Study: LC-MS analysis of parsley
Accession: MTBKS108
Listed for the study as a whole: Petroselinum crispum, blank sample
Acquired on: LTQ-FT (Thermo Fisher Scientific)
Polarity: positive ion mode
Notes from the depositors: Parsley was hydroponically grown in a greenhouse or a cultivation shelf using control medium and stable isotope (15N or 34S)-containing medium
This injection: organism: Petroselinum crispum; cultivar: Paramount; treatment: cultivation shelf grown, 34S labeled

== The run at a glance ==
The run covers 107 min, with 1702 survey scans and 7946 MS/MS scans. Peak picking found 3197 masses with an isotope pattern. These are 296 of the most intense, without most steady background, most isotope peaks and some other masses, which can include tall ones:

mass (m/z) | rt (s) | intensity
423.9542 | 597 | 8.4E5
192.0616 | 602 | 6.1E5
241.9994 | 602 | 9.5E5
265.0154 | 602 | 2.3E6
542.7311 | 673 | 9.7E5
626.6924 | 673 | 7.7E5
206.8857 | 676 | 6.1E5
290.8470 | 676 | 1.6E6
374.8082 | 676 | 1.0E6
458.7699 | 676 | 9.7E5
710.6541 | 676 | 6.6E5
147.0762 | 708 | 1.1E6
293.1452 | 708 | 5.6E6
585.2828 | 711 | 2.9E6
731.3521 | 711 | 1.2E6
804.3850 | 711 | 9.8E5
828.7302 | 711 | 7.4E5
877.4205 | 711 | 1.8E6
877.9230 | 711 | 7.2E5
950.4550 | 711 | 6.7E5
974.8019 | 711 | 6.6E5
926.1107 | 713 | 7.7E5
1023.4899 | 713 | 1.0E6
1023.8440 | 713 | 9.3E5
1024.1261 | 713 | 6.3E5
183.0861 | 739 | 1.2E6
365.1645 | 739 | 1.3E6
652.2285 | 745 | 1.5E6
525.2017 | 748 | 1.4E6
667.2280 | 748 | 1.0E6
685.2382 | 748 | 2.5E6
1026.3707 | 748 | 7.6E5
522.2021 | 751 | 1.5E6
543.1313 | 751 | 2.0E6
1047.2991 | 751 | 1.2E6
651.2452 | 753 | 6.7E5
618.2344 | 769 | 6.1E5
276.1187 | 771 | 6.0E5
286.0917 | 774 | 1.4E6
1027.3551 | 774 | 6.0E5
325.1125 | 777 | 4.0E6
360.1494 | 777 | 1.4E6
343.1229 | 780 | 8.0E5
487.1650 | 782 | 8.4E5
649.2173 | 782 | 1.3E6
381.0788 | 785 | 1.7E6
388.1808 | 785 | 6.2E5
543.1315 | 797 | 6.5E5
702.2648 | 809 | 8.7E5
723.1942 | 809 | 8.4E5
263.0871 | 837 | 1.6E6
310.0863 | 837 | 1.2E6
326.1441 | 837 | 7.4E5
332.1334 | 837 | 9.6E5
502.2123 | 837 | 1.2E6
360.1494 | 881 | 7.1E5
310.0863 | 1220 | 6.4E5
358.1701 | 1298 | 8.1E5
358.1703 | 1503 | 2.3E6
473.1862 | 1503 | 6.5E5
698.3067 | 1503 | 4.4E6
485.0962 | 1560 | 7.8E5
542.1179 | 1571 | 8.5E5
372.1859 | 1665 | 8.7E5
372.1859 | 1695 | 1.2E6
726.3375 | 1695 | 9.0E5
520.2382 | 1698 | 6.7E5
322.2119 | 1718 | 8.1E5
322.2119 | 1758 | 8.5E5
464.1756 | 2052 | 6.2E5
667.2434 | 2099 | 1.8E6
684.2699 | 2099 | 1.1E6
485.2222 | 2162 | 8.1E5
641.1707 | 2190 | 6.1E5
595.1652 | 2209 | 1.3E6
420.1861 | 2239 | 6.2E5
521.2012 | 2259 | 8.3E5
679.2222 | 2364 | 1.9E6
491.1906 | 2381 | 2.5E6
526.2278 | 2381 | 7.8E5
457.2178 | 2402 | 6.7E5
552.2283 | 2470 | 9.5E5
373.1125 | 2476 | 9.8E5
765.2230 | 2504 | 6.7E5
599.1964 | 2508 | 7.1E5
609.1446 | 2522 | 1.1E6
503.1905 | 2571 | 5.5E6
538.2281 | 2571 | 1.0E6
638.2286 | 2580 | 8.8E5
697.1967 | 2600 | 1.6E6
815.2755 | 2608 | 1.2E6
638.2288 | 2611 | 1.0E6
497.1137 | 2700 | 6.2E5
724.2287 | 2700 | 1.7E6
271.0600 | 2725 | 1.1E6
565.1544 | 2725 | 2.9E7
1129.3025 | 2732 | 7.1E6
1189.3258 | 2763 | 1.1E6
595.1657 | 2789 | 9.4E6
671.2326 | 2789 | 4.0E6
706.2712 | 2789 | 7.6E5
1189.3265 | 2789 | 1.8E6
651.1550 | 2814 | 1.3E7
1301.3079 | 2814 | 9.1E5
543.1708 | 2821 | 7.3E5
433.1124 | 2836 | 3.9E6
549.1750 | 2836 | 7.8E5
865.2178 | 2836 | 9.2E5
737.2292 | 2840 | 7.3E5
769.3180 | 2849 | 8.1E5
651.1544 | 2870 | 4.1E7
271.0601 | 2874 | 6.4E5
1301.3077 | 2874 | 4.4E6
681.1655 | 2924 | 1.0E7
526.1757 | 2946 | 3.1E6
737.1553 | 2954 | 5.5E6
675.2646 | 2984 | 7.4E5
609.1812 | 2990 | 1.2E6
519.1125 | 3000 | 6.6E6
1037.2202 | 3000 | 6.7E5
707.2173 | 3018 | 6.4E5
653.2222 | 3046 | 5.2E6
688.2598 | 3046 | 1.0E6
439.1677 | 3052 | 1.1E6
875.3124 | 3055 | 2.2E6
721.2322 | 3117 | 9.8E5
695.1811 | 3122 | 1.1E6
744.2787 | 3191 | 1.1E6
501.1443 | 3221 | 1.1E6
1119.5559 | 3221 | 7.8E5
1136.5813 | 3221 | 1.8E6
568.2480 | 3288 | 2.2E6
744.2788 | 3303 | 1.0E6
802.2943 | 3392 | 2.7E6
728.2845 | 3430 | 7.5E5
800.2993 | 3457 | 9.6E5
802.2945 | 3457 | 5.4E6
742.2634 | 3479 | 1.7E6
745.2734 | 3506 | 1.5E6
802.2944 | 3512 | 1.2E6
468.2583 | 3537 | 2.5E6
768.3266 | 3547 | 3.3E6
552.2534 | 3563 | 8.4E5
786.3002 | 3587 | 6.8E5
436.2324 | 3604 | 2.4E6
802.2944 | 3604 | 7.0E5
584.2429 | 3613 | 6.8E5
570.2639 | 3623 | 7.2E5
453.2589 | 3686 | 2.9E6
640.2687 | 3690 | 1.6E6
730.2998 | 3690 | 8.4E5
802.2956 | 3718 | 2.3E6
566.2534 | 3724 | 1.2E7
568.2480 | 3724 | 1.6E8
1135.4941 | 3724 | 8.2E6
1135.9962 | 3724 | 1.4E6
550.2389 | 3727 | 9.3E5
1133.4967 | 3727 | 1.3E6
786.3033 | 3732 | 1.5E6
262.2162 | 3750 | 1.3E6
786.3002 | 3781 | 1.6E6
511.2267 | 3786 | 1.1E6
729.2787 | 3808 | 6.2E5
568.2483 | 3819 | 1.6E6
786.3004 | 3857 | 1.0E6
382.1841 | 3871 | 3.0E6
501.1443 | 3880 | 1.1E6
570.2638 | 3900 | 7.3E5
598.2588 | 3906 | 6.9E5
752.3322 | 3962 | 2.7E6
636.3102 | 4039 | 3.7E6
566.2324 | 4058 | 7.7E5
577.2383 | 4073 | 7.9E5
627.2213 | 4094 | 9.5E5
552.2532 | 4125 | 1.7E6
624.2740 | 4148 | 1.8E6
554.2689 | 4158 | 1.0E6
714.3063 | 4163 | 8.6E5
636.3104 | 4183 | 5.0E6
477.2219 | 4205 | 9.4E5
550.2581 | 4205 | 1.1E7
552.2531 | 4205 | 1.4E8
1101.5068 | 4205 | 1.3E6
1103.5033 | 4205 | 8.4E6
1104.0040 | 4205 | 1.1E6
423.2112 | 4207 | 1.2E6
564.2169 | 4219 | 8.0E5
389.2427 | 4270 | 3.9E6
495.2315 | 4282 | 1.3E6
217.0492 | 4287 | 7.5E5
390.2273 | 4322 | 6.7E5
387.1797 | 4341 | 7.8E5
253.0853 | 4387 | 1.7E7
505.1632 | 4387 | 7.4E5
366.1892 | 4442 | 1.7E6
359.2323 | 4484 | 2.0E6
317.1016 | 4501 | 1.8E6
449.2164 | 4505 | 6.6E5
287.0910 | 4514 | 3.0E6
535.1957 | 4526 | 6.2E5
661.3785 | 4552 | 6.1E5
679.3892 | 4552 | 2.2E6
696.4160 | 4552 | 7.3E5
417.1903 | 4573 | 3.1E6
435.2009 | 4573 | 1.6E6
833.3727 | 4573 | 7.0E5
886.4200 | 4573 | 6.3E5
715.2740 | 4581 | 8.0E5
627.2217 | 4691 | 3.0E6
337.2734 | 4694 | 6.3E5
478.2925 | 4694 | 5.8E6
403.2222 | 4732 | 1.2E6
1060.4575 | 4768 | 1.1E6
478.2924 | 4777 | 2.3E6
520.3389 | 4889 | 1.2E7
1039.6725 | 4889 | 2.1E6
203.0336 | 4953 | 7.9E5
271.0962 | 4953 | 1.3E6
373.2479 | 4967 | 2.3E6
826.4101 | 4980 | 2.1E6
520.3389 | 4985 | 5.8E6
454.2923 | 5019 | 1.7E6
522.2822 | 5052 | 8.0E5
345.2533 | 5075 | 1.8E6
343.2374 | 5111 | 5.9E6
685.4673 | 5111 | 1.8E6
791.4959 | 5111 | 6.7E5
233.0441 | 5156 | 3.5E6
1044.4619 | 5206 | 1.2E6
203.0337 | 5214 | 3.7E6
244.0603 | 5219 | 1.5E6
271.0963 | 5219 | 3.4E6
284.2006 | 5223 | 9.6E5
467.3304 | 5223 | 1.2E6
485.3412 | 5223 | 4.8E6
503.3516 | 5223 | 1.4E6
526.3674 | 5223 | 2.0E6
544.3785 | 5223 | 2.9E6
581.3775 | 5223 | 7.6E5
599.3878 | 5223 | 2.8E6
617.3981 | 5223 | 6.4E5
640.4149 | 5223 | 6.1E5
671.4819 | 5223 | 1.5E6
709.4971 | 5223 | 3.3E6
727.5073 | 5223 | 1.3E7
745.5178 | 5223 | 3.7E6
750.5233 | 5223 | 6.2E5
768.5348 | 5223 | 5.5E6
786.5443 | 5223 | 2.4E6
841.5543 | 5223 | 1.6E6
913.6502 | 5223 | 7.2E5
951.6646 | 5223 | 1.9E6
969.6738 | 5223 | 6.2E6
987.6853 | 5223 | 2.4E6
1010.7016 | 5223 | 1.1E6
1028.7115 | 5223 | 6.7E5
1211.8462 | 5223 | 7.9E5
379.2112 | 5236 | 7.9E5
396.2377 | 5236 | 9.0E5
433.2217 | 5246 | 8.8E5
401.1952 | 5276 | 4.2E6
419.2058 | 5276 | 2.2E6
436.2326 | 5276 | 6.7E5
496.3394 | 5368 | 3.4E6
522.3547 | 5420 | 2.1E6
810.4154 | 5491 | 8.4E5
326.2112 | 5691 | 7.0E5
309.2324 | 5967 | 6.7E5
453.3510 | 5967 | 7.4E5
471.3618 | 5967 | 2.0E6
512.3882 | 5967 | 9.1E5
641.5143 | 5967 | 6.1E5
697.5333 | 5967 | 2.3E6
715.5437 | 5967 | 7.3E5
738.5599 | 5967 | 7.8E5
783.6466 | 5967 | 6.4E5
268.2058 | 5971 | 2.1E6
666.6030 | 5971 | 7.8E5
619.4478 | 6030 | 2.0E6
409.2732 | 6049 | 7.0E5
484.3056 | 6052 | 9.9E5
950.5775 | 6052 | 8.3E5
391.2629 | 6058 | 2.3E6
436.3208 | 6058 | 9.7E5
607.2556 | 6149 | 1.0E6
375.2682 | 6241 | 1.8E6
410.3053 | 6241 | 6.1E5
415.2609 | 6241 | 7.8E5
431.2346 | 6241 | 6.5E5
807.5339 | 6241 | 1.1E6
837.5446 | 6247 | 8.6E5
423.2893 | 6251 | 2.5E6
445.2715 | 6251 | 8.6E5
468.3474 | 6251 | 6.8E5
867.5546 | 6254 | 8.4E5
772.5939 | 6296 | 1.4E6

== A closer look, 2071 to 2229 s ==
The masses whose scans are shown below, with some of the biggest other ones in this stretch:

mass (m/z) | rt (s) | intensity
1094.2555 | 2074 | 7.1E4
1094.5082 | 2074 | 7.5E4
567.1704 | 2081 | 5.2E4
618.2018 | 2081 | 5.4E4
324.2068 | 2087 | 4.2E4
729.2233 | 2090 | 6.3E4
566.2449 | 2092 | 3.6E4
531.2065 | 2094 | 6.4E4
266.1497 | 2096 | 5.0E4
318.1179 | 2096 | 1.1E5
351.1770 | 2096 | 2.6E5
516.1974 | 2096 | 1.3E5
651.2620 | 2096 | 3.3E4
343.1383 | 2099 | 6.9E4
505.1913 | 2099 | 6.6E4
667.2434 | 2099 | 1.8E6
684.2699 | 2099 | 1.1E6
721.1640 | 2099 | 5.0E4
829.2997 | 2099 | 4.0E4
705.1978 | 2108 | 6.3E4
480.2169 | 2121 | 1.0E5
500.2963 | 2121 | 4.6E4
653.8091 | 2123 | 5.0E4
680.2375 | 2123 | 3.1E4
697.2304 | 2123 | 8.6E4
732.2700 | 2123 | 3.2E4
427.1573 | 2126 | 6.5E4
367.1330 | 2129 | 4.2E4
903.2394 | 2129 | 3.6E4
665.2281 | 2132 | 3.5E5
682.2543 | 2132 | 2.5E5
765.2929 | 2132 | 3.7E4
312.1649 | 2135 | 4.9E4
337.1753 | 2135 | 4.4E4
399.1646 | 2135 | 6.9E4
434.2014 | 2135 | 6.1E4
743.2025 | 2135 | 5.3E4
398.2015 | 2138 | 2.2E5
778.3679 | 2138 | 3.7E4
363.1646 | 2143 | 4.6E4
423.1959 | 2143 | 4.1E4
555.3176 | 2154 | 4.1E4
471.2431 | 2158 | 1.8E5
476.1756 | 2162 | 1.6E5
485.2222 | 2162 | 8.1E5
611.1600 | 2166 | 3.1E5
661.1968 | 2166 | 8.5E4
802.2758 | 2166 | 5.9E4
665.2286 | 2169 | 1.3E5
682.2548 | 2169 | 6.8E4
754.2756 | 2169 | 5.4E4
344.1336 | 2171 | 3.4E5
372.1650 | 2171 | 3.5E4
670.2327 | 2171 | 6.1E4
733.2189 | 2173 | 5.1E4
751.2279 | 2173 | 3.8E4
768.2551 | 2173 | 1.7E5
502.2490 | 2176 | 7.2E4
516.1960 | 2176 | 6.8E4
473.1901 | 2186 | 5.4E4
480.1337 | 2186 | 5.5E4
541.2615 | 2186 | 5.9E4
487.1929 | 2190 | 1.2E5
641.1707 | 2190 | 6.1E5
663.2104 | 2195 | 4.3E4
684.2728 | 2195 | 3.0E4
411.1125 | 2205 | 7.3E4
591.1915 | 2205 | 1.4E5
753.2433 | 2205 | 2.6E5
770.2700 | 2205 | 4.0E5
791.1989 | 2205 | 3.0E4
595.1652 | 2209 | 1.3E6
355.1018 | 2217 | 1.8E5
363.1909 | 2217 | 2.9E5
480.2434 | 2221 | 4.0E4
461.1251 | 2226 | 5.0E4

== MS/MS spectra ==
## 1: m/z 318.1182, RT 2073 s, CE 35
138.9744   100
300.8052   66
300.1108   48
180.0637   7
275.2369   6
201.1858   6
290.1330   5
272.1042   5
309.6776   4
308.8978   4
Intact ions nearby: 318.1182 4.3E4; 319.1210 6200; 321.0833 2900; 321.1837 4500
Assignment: Tentative composition C13H20NO8+.

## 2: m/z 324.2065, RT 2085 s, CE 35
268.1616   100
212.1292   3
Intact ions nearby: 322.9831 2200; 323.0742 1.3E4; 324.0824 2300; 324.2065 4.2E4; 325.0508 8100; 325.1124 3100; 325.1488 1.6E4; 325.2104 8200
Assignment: Tentative composition C20H26N3O+. This scan alone may not settle the call. Much of the strong signal is not assigned to this ion.

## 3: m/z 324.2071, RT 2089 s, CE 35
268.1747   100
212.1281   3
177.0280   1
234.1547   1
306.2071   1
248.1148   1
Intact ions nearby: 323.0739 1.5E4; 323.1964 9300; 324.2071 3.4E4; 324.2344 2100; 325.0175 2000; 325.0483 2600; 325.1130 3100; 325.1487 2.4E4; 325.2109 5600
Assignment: Tentative composition C20H26N3O+. This scan alone may not settle the call. Much of the strong signal is not assigned to this ion.

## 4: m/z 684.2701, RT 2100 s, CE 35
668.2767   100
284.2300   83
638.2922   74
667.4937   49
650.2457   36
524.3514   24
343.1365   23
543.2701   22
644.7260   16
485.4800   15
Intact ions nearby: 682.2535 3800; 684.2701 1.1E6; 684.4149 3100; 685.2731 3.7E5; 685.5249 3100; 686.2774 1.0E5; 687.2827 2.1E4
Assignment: Unknown.

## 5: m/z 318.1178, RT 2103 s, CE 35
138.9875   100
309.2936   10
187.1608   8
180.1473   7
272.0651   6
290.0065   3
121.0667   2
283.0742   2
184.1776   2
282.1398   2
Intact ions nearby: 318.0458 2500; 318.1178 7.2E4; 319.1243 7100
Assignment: Ranked ion formulas (unconfirmed): C13H20NO8+ 0.09.

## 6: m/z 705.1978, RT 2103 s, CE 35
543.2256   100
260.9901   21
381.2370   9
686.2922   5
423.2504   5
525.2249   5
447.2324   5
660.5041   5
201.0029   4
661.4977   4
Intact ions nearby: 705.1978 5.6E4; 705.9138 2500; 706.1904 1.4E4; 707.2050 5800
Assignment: Not annotated.

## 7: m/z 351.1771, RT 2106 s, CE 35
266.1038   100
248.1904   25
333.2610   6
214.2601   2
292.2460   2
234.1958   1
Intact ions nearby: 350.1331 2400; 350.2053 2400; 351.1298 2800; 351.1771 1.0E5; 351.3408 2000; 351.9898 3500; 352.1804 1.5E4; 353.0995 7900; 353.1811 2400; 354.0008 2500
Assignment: Unknown.

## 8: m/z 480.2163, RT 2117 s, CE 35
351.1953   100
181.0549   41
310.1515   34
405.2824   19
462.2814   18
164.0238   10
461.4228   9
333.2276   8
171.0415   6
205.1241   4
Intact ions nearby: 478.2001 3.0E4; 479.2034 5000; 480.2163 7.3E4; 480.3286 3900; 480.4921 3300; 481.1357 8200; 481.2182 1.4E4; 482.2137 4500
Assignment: Ranked ion formulas (unconfirmed): C23H34N3O6S+ 0.29.

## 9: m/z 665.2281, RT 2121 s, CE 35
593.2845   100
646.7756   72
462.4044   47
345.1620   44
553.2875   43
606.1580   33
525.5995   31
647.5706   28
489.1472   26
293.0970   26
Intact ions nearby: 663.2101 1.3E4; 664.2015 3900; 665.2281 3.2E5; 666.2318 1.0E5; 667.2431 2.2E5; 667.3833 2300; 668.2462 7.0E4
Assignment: Tentative composition C28H41O18+. Much of the strong signal is not assigned to this ion.

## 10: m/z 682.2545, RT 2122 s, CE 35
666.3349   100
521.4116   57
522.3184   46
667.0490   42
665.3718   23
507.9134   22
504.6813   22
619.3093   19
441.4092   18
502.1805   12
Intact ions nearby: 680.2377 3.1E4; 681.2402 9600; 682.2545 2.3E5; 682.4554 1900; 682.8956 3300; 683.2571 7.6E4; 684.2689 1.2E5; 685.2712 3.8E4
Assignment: Tentative composition C28H44NO18+. Much of the strong signal is not assigned to this ion.

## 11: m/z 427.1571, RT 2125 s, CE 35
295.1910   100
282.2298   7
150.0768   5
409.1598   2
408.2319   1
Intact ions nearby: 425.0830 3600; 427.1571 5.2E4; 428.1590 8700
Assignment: Tentative composition C18H28NaO10+. Estimated probability 0.72.

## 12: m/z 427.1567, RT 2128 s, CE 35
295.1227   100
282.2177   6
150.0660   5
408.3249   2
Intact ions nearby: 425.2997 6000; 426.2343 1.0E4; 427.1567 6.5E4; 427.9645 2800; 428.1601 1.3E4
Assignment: Tentative composition C18H28NaO10+. This scan alone may not settle the call. Much of the strong signal is not assigned to this ion.

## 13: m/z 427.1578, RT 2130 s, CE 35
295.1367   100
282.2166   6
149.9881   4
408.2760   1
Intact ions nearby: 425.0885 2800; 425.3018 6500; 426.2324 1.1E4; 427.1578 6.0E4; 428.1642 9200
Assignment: Tentative composition C18H28NaO10+. This scan alone may not settle the call.

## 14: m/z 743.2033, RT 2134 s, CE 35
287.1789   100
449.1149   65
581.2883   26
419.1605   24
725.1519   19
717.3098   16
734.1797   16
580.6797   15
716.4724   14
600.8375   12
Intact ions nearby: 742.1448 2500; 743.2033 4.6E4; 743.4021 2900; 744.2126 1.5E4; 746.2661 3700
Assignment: Tentatively Cyanidin-3-O-sambubioside-5-O-glucoside, OCC1OC(Oc2cc(O)cc3[o+]c(-c4ccc(O)c(O)c4)c(OC4OC(CO)C(O)C(O)C4OC4OCC(O)C(O)C4O)cc23)C(O)C(O)C1O or a related isomer (C32H39O20, [M]+). Estimated probability 0.57.
Possible structures for C32H39O20 [M]+ (probability):
- Cyanidin-3-O-sambubioside-5-O-glucoside, OCC1OC(Oc2cc(O)cc3[o+]c(-c4ccc(O)c(O)c4)c(OC4OC(CO)C(O)C(O)C4OC4OCC(O)C(O)C4O)cc23)C(O)C(O)C1O, p=11%
- none of these, p=89%
Peaks:
- 287.1789 = C22H23+
- 449.1149 = C14H25O16+

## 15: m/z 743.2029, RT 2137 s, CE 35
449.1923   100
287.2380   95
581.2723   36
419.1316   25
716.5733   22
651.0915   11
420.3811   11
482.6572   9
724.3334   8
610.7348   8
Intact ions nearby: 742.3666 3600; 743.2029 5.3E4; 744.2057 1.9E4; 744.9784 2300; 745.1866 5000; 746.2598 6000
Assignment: Tentative composition C32H39O20+.

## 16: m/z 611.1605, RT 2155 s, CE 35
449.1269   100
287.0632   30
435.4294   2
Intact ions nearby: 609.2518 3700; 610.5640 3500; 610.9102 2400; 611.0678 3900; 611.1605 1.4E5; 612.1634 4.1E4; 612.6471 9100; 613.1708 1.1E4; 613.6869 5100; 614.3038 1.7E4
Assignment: Ion formula C27H31O16+; adduct and structure open. This scan alone may not settle the call.

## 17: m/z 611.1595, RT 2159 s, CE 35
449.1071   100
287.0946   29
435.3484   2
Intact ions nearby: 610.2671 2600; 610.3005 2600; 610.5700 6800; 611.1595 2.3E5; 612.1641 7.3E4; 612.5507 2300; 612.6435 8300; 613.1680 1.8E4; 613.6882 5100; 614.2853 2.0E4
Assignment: Ion formula C27H31O16+; adduct and structure open. Estimated probability 0.91.
Possible structures (probability):
- Luteolin-7,3'-di-O-glucoside, O=c1cc(-c2ccc(O)c(OC3OC(CO)C(O)C(O)C3O)c2)oc2cc(OC3OC(CO)C(O)C(O)C3O)cc(O)c12 as [M+H]+, p=6%
- OCC1OC(Oc2ccc(-c3[o+]c4cc(O)cc(O)c4cc3OC3OC(CO)C(O)C(O)C3O)cc2O)C(O)C(O)C1O as [M]+, p=4%
- none of these, p=90%
Peaks:
- 449.1071 = C21H21O11+

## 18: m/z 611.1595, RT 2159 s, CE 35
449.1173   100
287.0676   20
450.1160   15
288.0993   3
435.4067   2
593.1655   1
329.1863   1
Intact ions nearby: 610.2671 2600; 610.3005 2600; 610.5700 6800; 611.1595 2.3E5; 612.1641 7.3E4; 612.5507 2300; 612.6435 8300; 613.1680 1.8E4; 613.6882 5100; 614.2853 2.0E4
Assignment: Ion formula C27H31O16+; adduct and structure open. This scan alone may not settle the call.

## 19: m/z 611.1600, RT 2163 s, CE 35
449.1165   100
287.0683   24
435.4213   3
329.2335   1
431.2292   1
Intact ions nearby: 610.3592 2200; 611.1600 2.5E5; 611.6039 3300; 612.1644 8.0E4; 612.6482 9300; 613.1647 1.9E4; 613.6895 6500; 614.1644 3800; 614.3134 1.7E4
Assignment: Ion formula C27H31O16+; adduct and structure open. This scan alone may not settle the call.

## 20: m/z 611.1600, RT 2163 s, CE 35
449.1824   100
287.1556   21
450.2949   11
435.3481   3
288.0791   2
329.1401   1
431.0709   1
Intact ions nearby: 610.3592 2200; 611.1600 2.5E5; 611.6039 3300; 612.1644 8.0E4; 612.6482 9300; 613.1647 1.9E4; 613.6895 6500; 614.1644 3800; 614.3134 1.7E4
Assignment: Tentatively Cyanidin-3,5-di-O-glucoside, [O-]c1cc(-c2[o+]c3cc(O)cc(OC4OC(CO)C(O)C(O)C4O)c3cc2OC2OC(CO)C(O)C(O)C2O)ccc1O or a related isomer (C27H31O16, [M]+). This scan alone may not settle the call. Estimated probability 0.60.
Possible structures (probability):
- Cyanidin-3,5-di-O-glucoside, [O-]c1cc(-c2[o+]c3cc(O)cc(OC4OC(CO)C(O)C(O)C4O)c3cc2OC2OC(CO)C(O)C(O)C2O)ccc1O as [M]+, p=16%
- kaempferol 3,7-di-O-glucoside, O=c1c(OC2OC(CO)C(O)C(O)C2O)c(-c2ccc(O)cc2)oc2cc(OC3OC(CO)C(O)C(O)C3O)cc(O)c12 as [M+H]+, p=9%
- Luteolin-7,3'-di-O-glucoside, O=c1cc(-c2ccc(O)c(OC3OC(CO)C(O)C(O)C3O)c2)oc2cc(OC3OC(CO)C(O)C(O)C3O)cc(O)c12 as [M+H]+, p=4%
- none of these, p=71%
Peaks:
- 449.1824 = C23H29O9+

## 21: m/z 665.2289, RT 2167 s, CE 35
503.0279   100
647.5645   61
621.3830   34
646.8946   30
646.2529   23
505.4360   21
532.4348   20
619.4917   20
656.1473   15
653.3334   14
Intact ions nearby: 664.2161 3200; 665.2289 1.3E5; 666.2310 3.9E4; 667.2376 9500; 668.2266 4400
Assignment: Tentative composition C28H41O18+. Much of the strong signal is not assigned to this ion.

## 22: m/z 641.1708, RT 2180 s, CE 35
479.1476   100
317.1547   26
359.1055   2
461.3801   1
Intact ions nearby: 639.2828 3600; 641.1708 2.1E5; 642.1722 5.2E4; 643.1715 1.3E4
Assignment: Ion formula C28H33O17+; adduct and structure open. This scan alone may not settle the call. Much of the strong signal is not assigned to this ion.

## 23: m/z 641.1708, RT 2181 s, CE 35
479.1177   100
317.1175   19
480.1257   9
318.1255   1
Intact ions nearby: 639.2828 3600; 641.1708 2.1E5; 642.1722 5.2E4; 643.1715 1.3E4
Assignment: Tentative composition C28H33O17+. Estimated probability 0.69.
Possible structures for C28H33O17 [M]+ (probability):
- Petunidin 3,5-O-diglucoside, COc1cc(-c2[o+]c3cc(O)cc(OC4OC(CO)C(O)C(O)C4O)c3cc2OC2OC(CO)C(O)C(O)C2O)cc(O)c1O, p=15%
- none of these, p=85%
Peaks:
- 317.1175 = C21H17O3+
- 479.1177 = C22H23O12+

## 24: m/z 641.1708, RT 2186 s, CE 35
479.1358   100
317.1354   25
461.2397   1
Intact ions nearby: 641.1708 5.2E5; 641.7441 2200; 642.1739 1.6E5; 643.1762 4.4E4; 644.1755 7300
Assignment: Ion formula C28H33O17+; adduct and structure open. This scan alone may not settle the call. Estimated probability 0.90.
Possible structures for C28H33O17 [M]+ (probability):
- Petunidin 3,5-O-diglucoside, COc1cc(-c2[o+]c3cc(O)cc(OC4OC(CO)C(O)C(O)C4O)c3cc2OC2OC(CO)C(O)C(O)C2O)cc(O)c1O, p=24%
- COc1cc(-c2[o+]c3cc(OC4OC(CO)C(O)C(O)C4O)cc(O)c3cc2OC2OC(CO)C(O)C(O)C2O)cc(O)c1O, p=3%
- none of these, p=73%
Peaks:
- 479.1358 = C26H23O9+

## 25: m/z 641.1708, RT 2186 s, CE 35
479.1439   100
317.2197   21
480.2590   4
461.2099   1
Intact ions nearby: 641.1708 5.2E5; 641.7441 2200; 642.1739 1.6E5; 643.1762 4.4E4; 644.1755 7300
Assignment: Tentative composition C28H33O17+. This scan alone may not settle the call.

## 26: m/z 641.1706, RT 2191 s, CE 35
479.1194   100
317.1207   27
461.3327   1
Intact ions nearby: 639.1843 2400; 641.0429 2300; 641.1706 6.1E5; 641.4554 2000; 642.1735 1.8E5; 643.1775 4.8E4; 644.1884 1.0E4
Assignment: Ion C28H33O17+, likely [M]+ of C28H33O17; structure open. Estimated probability 0.72.
Possible structures for C28H33O17 [M]+ (probability):
- Petunidin 3,5-O-diglucoside, COc1cc(-c2[o+]c3cc(O)cc(OC4OC(CO)C(O)C(O)C4O)c3cc2OC2OC(CO)C(O)C(O)C2O)cc(O)c1O, p=30%
- COc1cc(-c2[o+]c3cc(OC4OC(CO)C(O)C(O)C4O)cc(O)c3cc2OC2OC(CO)C(O)C(O)C2O)cc(O)c1O, p=6%
- none of these, p=64%
Peaks:
- 479.1194 = C22H23O12+

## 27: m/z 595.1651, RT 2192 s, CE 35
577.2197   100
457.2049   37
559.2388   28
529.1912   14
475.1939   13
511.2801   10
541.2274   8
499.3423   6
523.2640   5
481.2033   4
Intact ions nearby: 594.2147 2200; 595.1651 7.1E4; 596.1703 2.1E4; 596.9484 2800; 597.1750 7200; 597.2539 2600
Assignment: Tentative composition C27H31O15+. This scan alone may not settle the call. Much of the strong signal is not assigned to this ion.

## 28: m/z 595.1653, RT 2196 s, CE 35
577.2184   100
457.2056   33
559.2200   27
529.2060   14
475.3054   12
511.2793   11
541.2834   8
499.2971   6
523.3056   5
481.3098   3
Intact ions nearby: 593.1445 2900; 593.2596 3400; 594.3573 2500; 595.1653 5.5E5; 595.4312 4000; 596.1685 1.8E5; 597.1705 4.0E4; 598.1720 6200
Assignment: Tentative composition C27H31O15+. This scan alone may not settle the call. Much of the strong signal is not assigned to this ion.

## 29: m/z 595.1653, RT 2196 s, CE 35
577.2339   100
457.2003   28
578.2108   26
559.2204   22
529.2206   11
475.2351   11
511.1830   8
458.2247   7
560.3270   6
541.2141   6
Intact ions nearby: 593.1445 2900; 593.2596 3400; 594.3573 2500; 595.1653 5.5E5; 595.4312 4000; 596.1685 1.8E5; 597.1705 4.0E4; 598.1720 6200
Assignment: Tentative composition C27H31O15+. Much of the strong signal is not assigned to this ion.

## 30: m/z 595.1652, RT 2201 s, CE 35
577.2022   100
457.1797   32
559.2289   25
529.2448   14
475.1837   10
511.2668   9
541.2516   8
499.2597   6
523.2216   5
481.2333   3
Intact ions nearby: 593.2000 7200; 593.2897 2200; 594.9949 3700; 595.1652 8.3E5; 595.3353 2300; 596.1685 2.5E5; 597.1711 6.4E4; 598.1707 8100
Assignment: Tentative composition C27H31O15+. Much of the strong signal is not assigned to this ion.

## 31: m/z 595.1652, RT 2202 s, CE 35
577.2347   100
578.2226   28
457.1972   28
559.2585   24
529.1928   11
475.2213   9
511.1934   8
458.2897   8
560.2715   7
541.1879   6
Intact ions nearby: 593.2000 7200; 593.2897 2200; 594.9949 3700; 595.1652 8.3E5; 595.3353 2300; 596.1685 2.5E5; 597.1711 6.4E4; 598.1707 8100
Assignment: Tentative composition C27H31O15+. This scan alone may not settle the call. Much of the strong signal is not assigned to this ion.

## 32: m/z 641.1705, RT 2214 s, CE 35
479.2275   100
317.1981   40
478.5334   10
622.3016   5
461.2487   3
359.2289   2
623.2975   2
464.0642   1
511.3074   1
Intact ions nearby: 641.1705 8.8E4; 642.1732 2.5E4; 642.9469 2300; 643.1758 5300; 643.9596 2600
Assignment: Tentative composition C28H33O17+. This scan alone may not settle the call. Much of the strong signal is not assigned to this ion.

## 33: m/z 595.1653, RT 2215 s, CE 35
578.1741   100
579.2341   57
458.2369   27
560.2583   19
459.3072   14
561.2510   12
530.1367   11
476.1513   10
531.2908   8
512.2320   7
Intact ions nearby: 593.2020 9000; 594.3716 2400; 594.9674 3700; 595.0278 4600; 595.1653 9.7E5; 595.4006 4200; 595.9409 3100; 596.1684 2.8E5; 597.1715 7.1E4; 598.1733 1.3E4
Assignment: Tentative composition C27H31O15+. Much of the strong signal is not assigned to this ion.

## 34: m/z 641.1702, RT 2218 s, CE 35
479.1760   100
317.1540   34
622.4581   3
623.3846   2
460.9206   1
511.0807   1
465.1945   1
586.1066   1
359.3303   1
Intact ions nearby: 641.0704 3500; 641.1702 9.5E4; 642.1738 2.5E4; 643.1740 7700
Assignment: Tentative composition C28H33O17+. This scan alone may not settle the call.

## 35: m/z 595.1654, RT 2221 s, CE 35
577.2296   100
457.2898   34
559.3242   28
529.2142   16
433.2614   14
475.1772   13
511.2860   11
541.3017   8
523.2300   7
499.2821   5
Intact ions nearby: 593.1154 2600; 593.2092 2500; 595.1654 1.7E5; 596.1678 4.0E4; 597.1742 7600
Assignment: Tentative composition C27H31O15+. This scan alone may not settle the call. Much of the strong signal is not assigned to this ion.

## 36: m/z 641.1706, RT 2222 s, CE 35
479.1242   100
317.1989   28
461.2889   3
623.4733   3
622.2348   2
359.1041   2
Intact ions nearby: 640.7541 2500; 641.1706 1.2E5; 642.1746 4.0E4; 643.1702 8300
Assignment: Tentative composition C28H33O17+.

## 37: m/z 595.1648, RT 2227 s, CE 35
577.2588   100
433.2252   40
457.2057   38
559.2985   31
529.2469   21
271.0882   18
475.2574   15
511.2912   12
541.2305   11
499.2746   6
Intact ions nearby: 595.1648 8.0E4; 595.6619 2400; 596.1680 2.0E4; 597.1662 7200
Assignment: Tentative composition C27H31O15+. This scan alone may not settle the call. Much of the strong signal is not assigned to this ion.

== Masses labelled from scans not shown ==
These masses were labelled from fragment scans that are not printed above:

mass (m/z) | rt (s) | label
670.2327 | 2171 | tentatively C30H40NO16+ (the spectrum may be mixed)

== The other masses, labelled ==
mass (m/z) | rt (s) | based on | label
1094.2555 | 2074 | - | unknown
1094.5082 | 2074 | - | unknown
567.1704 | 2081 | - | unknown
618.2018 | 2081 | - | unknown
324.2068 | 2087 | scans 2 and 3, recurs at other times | tentatively C20H26N3O+ (the spectrum may be mixed) (perhaps background, or a peak's tail)
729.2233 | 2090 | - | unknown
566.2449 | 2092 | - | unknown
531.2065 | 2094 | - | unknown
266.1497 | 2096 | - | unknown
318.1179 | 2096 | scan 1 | tentatively C13H20NO8+
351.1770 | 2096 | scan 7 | unknown
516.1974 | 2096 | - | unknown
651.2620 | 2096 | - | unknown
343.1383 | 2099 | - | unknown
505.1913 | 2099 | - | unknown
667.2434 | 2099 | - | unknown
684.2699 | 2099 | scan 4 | unknown
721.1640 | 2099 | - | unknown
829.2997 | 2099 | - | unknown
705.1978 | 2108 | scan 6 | unknown
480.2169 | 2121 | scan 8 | unknown
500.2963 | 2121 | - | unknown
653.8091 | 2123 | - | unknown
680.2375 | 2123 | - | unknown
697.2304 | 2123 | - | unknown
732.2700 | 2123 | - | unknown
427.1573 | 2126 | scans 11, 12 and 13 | tentatively C18H28NaO10+
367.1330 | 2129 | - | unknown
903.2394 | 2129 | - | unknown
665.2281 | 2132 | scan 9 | tentatively C28H41O18+ (the spectrum may be mixed)
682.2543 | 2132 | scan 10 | tentatively C28H44NO18+ (the spectrum may be mixed)
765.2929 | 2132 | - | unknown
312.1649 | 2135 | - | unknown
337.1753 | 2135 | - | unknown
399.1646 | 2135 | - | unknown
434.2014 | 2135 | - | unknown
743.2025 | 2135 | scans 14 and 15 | tentatively Cyanidin-3-O-sambubioside-5-O-glucoside or an isomer, C32H39O20 [M]+
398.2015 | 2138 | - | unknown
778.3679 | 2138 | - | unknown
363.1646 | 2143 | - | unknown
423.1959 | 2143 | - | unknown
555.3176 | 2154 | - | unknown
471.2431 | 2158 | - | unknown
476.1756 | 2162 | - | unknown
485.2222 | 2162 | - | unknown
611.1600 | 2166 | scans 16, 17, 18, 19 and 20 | tentatively Cyanidin-3,5-di-O-glucoside or an isomer, C27H31O16 [M]+
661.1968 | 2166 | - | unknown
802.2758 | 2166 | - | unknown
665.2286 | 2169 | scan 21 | tentatively C28H41O18+ (the spectrum may be mixed)
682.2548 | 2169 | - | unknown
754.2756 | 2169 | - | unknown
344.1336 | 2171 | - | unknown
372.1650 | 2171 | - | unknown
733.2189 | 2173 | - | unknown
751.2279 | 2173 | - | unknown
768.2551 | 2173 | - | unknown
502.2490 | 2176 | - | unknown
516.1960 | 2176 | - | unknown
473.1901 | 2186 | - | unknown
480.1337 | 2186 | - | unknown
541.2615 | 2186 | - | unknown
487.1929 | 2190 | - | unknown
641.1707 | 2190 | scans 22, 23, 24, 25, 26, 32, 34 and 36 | probably C28H33O17 [M]+
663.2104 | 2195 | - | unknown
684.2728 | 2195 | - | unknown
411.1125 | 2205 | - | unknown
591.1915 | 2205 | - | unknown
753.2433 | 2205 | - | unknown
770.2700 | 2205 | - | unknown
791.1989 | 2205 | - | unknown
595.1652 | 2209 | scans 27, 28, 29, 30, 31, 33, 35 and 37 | tentatively C27H31O15+ (the spectrum may be mixed)
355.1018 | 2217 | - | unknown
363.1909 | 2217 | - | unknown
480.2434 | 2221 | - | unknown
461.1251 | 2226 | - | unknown